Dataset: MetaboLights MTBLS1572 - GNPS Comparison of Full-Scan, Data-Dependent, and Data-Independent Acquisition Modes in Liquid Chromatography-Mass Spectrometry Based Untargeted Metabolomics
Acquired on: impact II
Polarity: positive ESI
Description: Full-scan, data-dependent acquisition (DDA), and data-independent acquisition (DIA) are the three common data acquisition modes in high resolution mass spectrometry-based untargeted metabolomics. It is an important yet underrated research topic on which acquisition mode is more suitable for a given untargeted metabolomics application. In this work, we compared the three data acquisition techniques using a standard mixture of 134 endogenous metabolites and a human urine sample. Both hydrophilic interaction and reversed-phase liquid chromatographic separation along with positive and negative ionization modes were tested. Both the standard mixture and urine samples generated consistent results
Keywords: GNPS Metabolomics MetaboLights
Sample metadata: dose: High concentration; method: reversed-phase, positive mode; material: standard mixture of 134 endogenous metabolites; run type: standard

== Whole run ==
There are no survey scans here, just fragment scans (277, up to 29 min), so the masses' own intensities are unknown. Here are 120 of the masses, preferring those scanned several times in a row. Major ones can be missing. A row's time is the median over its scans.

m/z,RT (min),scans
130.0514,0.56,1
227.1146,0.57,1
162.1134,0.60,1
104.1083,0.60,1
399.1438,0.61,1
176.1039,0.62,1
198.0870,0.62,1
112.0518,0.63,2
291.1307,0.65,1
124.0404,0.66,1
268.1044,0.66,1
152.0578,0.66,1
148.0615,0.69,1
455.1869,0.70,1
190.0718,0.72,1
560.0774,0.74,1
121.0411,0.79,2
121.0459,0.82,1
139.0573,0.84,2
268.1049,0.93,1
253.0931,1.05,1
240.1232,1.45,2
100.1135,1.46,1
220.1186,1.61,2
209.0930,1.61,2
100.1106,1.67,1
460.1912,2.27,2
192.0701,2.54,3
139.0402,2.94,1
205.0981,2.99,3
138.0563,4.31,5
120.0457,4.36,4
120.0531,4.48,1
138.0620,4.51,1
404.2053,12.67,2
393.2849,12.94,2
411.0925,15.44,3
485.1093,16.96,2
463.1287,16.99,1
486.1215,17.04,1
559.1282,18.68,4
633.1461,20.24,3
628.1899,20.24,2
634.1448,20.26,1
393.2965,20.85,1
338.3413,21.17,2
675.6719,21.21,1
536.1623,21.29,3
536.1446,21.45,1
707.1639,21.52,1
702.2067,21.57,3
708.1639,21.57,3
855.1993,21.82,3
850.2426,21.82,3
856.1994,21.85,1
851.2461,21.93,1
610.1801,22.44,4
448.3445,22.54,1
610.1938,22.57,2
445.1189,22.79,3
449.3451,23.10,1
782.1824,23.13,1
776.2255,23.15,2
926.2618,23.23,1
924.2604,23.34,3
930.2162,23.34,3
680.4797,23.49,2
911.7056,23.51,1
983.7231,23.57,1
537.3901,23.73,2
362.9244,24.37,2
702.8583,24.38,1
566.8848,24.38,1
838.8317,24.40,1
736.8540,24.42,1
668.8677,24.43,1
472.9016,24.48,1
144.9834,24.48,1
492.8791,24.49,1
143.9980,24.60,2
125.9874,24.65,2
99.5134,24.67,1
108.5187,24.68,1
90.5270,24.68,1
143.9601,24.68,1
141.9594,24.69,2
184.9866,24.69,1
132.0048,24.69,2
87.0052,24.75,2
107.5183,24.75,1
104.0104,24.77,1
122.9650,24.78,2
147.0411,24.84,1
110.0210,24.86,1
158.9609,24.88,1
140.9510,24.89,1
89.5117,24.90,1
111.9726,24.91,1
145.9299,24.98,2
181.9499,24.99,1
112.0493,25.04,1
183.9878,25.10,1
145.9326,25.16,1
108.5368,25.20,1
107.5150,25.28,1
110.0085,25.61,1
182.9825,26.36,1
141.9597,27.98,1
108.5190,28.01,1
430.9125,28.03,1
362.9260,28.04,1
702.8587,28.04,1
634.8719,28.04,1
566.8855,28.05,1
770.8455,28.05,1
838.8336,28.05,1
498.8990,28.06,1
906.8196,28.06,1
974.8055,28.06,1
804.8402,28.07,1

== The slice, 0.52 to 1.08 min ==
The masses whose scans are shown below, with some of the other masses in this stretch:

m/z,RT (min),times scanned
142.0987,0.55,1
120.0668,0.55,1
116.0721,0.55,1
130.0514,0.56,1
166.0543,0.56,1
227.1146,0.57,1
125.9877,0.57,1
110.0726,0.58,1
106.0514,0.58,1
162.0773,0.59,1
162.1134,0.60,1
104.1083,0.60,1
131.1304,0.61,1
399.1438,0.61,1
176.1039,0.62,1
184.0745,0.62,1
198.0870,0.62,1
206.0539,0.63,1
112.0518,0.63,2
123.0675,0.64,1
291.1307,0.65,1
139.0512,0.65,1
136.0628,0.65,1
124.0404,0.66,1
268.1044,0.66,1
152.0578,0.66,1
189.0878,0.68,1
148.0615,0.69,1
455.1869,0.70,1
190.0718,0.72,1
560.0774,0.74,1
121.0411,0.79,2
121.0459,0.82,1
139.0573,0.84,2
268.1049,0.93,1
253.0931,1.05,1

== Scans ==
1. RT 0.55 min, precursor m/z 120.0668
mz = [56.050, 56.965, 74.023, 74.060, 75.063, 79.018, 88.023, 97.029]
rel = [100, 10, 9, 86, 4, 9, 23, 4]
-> Tentatively threonine, CC(O)C(N)C(=O)O (C4H9NO3, [M+H]+). Estimated probability 0.58. Likely class: Carboxylic acids and derivatives.
Assigned peaks: 74.060 C3H8NO+ | 74.023 C2H4NO2+ | 56.050 C3H6N+
Candidates for C4H9NO3 [M+H]+, with the chance of each: threonine, CC(O)C(N)C(=O)O (0.58) | N-(1,1-dihydroxypropan-2-yl)formamide, CC(NC=O)C(O)O (0.04) | N-(1,2-dihydroxypropyl)formamide, CC(O)C(O)NC=O (0.03) | none of these (0.35)

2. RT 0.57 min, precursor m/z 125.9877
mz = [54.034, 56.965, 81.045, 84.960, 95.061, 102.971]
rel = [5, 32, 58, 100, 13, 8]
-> No formula scored well. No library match.

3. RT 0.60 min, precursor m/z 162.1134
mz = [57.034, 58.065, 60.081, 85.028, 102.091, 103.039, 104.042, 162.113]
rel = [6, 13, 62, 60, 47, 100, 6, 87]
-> Composition C7H16NO3+; not identified further. Estimated probability 1.00.
Assigned peaks: 162.113 C7H16NO3+ precursor | 103.039 C4H7O3+ | 102.091 C5H12NO+ | 85.028 C4H5O2+ | 60.081 C3H10N+ | 58.065 C3H8N+ | 57.034 C3H5O+

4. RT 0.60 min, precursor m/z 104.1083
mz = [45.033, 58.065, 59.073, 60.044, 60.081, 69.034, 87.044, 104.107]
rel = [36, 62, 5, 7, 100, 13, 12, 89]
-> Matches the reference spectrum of Choline. Formula C5H14NO, ion [M]+, structure C[N+](C)(C)CCO. Class: Organonitrogen compounds.
Assigned peaks: 104.107 C5H14NO+ precursor | 60.081 C3H10N+ protonated trimethylamine | 58.065 C3H8N+ dimethyliminium | 45.033 C2H5O+

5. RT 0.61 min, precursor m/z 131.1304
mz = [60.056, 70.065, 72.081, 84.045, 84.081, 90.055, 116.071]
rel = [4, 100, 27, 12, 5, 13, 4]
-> Ion C5H15N4+, likely [M+H]+ of C5H14N4; structure open. Estimated probability 0.93.
Assigned peaks: 72.081 C4H10N+ | 70.065 C4H8N+
Candidates for C5H14N4 [M+H]+, with the chance of each: Agmatine, N=C(N)NCCCCN (0.14) | none of these (0.86)

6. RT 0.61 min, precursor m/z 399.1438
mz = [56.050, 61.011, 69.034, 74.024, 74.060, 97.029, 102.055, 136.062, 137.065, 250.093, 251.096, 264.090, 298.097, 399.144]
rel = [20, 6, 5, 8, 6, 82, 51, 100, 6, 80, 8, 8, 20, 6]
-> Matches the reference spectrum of S-adenosyl-L-methionine. Formula C15H23N6O5S, ion [M]+, structure C[S+](CCC(N)C(=O)O)CC1OC(n2cnc3c(N)ncnc32)C(O)C1O. (Nucleosides, nucleotides, and analogues > 5-deoxyribonucleosides).
Assigned peaks: 399.144 C15H23N6O5S+ precursor | 250.093 C10H12N5O3+ (piece *CC1OC(n2cnc3c(N)ncnc32)C(O)C1O) | 102.055 C4H8NO2+ (piece *CCC(N)C(=O)O) | 97.029 C5H5O2+ | 74.060 C3H8NO+ | 74.024 C2H4NO2+ | 69.034 C4H5O+ | 61.011 C2H5S+ | 56.050 C3H6N+

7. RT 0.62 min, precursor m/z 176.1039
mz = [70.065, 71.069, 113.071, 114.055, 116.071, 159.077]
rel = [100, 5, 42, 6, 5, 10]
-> Level 2: Citrulline | C6H13N3O3 | [M+H]+ | N(CCCC(N)C(=O)O)C(=N)O. (Carboxylic acids and derivatives).
Assigned peaks: 159.077 C6H11N2O3+ | 116.071 C5H10NO2+ (piece *CCCC(N)C(=O)O) | 114.055 C5H8NO2+ | 113.071 C5H9N2O+ | 70.065 C4H8N+

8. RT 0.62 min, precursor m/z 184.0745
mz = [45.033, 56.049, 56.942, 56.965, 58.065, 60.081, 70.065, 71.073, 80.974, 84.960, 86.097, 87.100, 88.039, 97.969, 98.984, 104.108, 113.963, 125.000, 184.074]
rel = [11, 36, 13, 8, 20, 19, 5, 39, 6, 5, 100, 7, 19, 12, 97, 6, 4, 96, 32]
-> C5H15NO4P, seen as [M]+. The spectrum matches Phosphocholine, OP(=O)(O)OCC[N+](C)(C)C (MSI level 2). Belongs to Organic nitrogen compounds > Organonitrogen compounds.
Assigned peaks: 184.074 C5H15NO4P+ precursor | 125.000 C2H6O4P+ | 104.108 C5H14NO+ choline | 98.984 H4O4P+ | 86.097 C5H12N+ | 80.974 H2O3P+ | 60.081 C3H10N+ protonated trimethylamine | 58.065 C3H8N+ dimethyliminium | 56.049 C3H6N+ | 45.033 C2H5O+

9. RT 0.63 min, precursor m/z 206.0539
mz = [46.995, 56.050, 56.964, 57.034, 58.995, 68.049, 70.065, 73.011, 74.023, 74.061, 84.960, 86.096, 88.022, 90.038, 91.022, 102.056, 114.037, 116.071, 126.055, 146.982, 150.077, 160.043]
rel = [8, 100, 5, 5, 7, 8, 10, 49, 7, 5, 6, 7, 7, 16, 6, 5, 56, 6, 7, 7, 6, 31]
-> Composition C5H14NNaO4P+; not identified further. This ion alone may not settle the call. Much of the strong signal is not assigned to this ion.

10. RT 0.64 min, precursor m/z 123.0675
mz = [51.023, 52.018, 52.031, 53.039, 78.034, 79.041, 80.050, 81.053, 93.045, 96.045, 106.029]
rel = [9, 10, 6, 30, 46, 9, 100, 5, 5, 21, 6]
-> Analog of 1-aminobenzotriazole (Nn1nnc2ccccc21); mass difference -12.0000, -C. (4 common, 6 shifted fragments) Ion C5H7N4+, neutral C5H6N4. The scaffold is a hypothesis.
Assigned peaks: 52.018 C3H2N+

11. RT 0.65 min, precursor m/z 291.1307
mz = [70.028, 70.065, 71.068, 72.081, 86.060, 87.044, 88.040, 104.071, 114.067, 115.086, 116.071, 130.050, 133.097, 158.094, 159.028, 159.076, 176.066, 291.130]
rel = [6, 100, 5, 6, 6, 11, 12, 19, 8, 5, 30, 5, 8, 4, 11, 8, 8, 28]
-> Argininosuccinic acid, N=C(NCCCC(N)C(=O)O)NC(CC(=O)O)C(=O)O; C10H18N4O6, [M+H]+. No standard was run. Estimated probability 0.93. Likely class: Carboxylic acids and derivatives.
Assigned peaks: 291.130 C10H19N4O6+ precursor | 176.066 C5H10N3O4+ (piece *NC(=N)NC(CC(=O)O)C(=O)O) | 159.076 C6H11N2O3+ | 159.028 C6H7O5+ | 158.094 C6H12N3O2+ (piece *C(=N)NCCCC(N)C(=O)O) | 133.097 C5H13N2O2+ (piece *NCCCC(N)C(=O)O) | 130.050 C5H8NO3+ | 116.071 C5H10NO2+ (piece *CCCC(N)C(=O)O) | 115.086 C5H11N2O+ | 114.067 C4H8N3O+ | 104.071 C4H10NO2+ (piece *CCC(N)C(=O)O) | 88.040 C3H6NO2+ | 87.044 C4H7O2+ | 86.060 C4H8NO+ | 72.081 C4H10N+ | 70.065 C4H8N+ | 70.028 C3H4NO+
Candidates for C10H18N4O6 [M+H]+, with the chance of each: Argininosuccinic acid, N=C(NCCCC(N)C(=O)O)NC(CC(=O)O)C(=O)O (0.93) | none of these (0.07)

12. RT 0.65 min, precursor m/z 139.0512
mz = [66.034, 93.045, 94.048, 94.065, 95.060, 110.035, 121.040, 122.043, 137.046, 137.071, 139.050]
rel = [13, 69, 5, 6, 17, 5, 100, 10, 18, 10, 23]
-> Neutral formula C6H6N2O2 ([M+H]+); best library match Urocanic acid, SMILES O=C(O)C=Cc1c[nH]cn1. Belongs to Organoheterocyclic compounds / Azoles.
Assigned peaks: 139.050 C6H7N2O2+ precursor | 121.040 C6H5N2O+ | 95.060 C5H7N2+ | 93.045 C5H5N2+ | 66.034 C4H4N+

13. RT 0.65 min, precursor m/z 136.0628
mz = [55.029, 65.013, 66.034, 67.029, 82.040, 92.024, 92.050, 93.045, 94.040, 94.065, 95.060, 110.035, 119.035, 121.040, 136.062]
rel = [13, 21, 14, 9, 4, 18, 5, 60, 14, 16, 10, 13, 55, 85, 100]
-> Composition C5H6N5+; not identified further. Estimated probability 1.00. Likely class: Imidazopyrimidines.
Assigned peaks: 136.062 C5H6N5+ precursor | 119.035 C5H3N4+ | 94.040 C4H4N3+ | 92.024 C4H2N3+ | 82.040 C3H4N3+ | 67.029 C3H3N2+ | 65.013 C3HN2+ | 55.029 C2H3N2+

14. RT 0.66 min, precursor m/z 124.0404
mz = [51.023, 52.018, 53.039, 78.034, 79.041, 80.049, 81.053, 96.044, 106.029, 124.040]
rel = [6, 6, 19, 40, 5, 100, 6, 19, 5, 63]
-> nicotinic acid, C6H5NO2, [M+H]+, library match (level 2). SMILES O=C(O)c1cccnc1 Could also be Isonicotinic acid (O=C(O)c1ccncc1). (Organoheterocyclic compounds > Pyridines and derivatives).
Assigned peaks: 124.040 C6H6NO2+ precursor | 106.029 C6H4NO+ | 96.044 C5H6NO+ | 80.049 C5H6N+ | 78.034 C5H4N+ | 53.039 C4H5+ | 51.023 C4H3+

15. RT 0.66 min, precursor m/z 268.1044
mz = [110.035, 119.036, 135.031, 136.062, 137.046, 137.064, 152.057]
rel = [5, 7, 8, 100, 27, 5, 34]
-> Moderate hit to Adenosine, Nc1ncnc2c1ncn2C1OC(CO)C(O)C1O; C10H13N5O4 as [M+H]+. The formula is firmer than the structure. Compound class: Nucleosides, nucleotides, and analogues > Purine nucleosides.
Assigned peaks: 137.046 C5H5N4O+ | 136.062 C5H6N5+

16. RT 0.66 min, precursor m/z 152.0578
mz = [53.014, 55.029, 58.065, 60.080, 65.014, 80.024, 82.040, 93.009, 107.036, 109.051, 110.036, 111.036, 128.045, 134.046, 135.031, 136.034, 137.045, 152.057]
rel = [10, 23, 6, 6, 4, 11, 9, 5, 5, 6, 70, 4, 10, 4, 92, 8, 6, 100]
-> guanine, C5H5N5O, [M+H]+, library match (level 2). SMILES N=c1nc(O)c2nc[nH]c2[nH]1. Class: Imidazopyrimidines.
Assigned peaks: 152.057 C5H6N5O+ precursor | 135.031 C5H3N4O+ | 110.036 C4H4N3O+ | 107.036 C4H3N4+ | 93.009 C4HN2O+ | 82.040 C3H4N3+ | 80.024 C3H2N3+ | 65.014 C3HN2+ | 55.029 C2H3N2+ | 53.014 C2HN2+

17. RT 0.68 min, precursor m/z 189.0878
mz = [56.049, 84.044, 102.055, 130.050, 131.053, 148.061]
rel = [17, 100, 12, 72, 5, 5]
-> Putatively Aceglutamide (C7H12N2O4, [M+H]+): CC(O)=NC(CCC(=N)O)C(=O)O. Compound class: Organic acids and derivatives / Carboxylic acids and derivatives.
Assigned peaks: 130.050 C5H8NO3+ | 84.044 C4H6NO+ | 56.049 C3H6N+

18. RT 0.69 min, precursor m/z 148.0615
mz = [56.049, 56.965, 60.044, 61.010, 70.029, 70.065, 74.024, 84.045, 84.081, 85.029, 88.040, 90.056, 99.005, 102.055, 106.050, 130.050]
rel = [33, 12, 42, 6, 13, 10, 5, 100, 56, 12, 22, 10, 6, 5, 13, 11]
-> Ion C5H10NO4+, likely [M+H]+ of C5H9NO4; structure open. Estimated probability 0.99. Likely class: Carboxylic acids and derivatives.
Assigned peaks: 130.050 C5H8NO3+ | 106.050 C3H8NO3+ | 102.055 C4H8NO2+ | 90.056 C3H8NO2+ | 88.040 C3H6NO2+ | 85.029 C4H5O2+ | 84.045 C4H6NO+ | 74.024 C2H4NO2+ | 70.065 C4H8N+ | 70.029 C3H4NO+ | 60.044 C2H6NO+ | 56.049 C3H6N+
Candidates for C5H9NO4 [M+H]+, with the chance of each: glutamic acid, NC(CCC(=O)O)C(=O)O (0.44) | N-acetylserine, CC(=O)NC(CO)C(=O)O (0.16) | none of these (0.40)

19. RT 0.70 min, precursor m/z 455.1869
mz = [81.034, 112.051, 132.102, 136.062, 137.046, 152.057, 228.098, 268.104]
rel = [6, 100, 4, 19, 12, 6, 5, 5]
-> Composition C18H27N6O8+; not identified further. Estimated probability 0.98.
Assigned peaks: 228.098 C9H14N3O4+ | 132.102 C6H14NO2+ | 112.051 C4H6N3O+ | 81.034 C5H5O+

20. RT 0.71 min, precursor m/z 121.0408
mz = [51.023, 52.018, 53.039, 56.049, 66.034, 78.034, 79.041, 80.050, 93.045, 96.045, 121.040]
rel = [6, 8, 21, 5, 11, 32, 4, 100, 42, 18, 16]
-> Ion C6H5N2O+, likely [M+H]+ of C6H4N2O; structure open.

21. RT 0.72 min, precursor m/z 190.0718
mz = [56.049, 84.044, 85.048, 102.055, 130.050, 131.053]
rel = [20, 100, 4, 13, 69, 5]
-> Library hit: N-acetyl-dl-glutamic acid; C7H11NO5; [M+H]+; CC(O)=NC(CCC(=O)O)C(=O)O. A positional isomer or stereoisomer could give the same spectrum. Class: Carboxylic acids and derivatives.
Assigned peaks: 130.050 C5H8NO3+ (piece *CC(N=C(C)O)C(=O)O) | 102.055 C4H8NO2+ | 84.044 C4H6NO+ | 56.049 C3H6N+

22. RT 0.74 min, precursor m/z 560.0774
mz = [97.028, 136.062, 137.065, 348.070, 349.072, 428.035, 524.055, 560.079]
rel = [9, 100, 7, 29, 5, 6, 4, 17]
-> Adenosine 5'-diphosphoribose, Nc1ncnc2c1ncn2C1OC(COP(=O)(O)OP(=O)(O)OCC(O)C(O)C(O)C=O)C(O)C1O or a close isomer (C15H23N5O14P2, [M+H]+). Estimated probability 1.00. Likely class: Purine nucleotides.
Assigned peaks: 560.079 C15H24N5O14P2+ precursor | 524.055 C15H20N5O12P2+ | 97.028 C5H5O2+
Candidates for C15H23N5O14P2 [M+H]+, with the chance of each: Adenosine 5'-diphosphoribose, Nc1ncnc2c1ncn2C1OC(COP(=O)(O)OP(=O)(O)OCC2OC(O)C(O)C2O)C(O)C1O (0.13) | none of these (0.87)

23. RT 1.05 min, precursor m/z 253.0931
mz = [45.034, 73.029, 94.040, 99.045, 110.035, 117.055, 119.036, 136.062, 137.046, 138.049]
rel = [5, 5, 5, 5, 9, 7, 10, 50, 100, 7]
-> Level 3: C10H12N4O4 | [M+H]+ | Deoxyinosine or isomer | c12nc[nH]c(=O)c1ncn2C1CC(O)C(CO)O1. Belongs to Nucleosides, nucleotides, and analogues / Purine nucleosides.
Assigned peaks: 137.046 C5H5N4O+ | 117.055 C5H9O3+ | 110.035 C4H4N3O+ | 99.045 C5H7O2+ | 94.040 C4H4N3+ | 73.029 C3H5O2+

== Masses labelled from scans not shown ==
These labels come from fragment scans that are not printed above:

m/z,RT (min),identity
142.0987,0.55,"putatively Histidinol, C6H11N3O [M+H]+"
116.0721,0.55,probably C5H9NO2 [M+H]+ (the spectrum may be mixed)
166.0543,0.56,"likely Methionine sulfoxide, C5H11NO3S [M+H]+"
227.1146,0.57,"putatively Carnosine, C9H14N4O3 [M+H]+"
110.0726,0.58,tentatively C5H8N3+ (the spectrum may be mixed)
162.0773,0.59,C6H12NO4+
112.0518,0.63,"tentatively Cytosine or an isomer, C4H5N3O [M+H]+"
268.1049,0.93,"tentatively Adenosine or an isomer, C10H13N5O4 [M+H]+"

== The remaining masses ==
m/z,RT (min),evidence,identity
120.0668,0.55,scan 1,"tentatively threonine, C4H9NO3 [M+H]+"
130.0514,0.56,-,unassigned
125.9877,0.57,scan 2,unassigned
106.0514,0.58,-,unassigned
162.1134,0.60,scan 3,C7H16NO3+
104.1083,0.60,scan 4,"putatively Choline, C5H14NO [M]+"
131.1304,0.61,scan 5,probably C5H14N4 [M+H]+
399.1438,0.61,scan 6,"putatively S-adenosyl-L-methionine, C15H23N6O5S [M]+"
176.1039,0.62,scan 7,"putatively Citrulline, C6H13N3O3 [M+H]+"
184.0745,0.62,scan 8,"putatively Phosphocholine, C5H15NO4P [M]+"
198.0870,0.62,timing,probably [M+Na]+ of the molecule that gives 176.1039 (putatively Citrulline)
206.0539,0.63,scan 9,probably C5H14NNaO4P+ (the spectrum may be mixed)
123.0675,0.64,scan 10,C5H7N4+
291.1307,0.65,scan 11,"Argininosuccinic acid, C10H18N4O6 [M+H]+"
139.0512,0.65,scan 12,"putatively Urocanic acid, C6H6N2O2 [M+H]+"
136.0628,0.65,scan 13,C5H6N5+
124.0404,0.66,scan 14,"putatively nicotinic acid or an isomer, C6H5NO2 [M+H]+"
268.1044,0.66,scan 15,"tentatively Adenosine or an isomer, C10H13N5O4 [M+H]+"
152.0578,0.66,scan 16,"putatively guanine, C5H5N5O [M+H]+"
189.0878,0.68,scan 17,"putatively Aceglutamide, C7H12N2O4 [M+H]+"
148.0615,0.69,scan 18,probably C5H9NO4 [M+H]+
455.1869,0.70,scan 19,C18H27N6O8+
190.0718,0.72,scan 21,"putatively N-acetyl-dl-glutamic acid, C7H11NO5 [M+H]+"
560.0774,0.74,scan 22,"Adenosine 5'-diphosphoribose or an isomer, C15H23N5O14P2 [M+H]+"
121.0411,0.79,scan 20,probably C6H4N2O [M+H]+
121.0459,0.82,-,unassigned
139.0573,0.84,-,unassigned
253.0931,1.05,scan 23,"tentatively Deoxyinosine or an isomer, C10H12N4O4 [M+H]+"

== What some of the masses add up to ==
- At 0.62 min, 2 masses probably come from one molecule, putatively Citrulline (C6H13N3O3): 176.1039 [M+H]+ and 198.0870 [M+Na]+.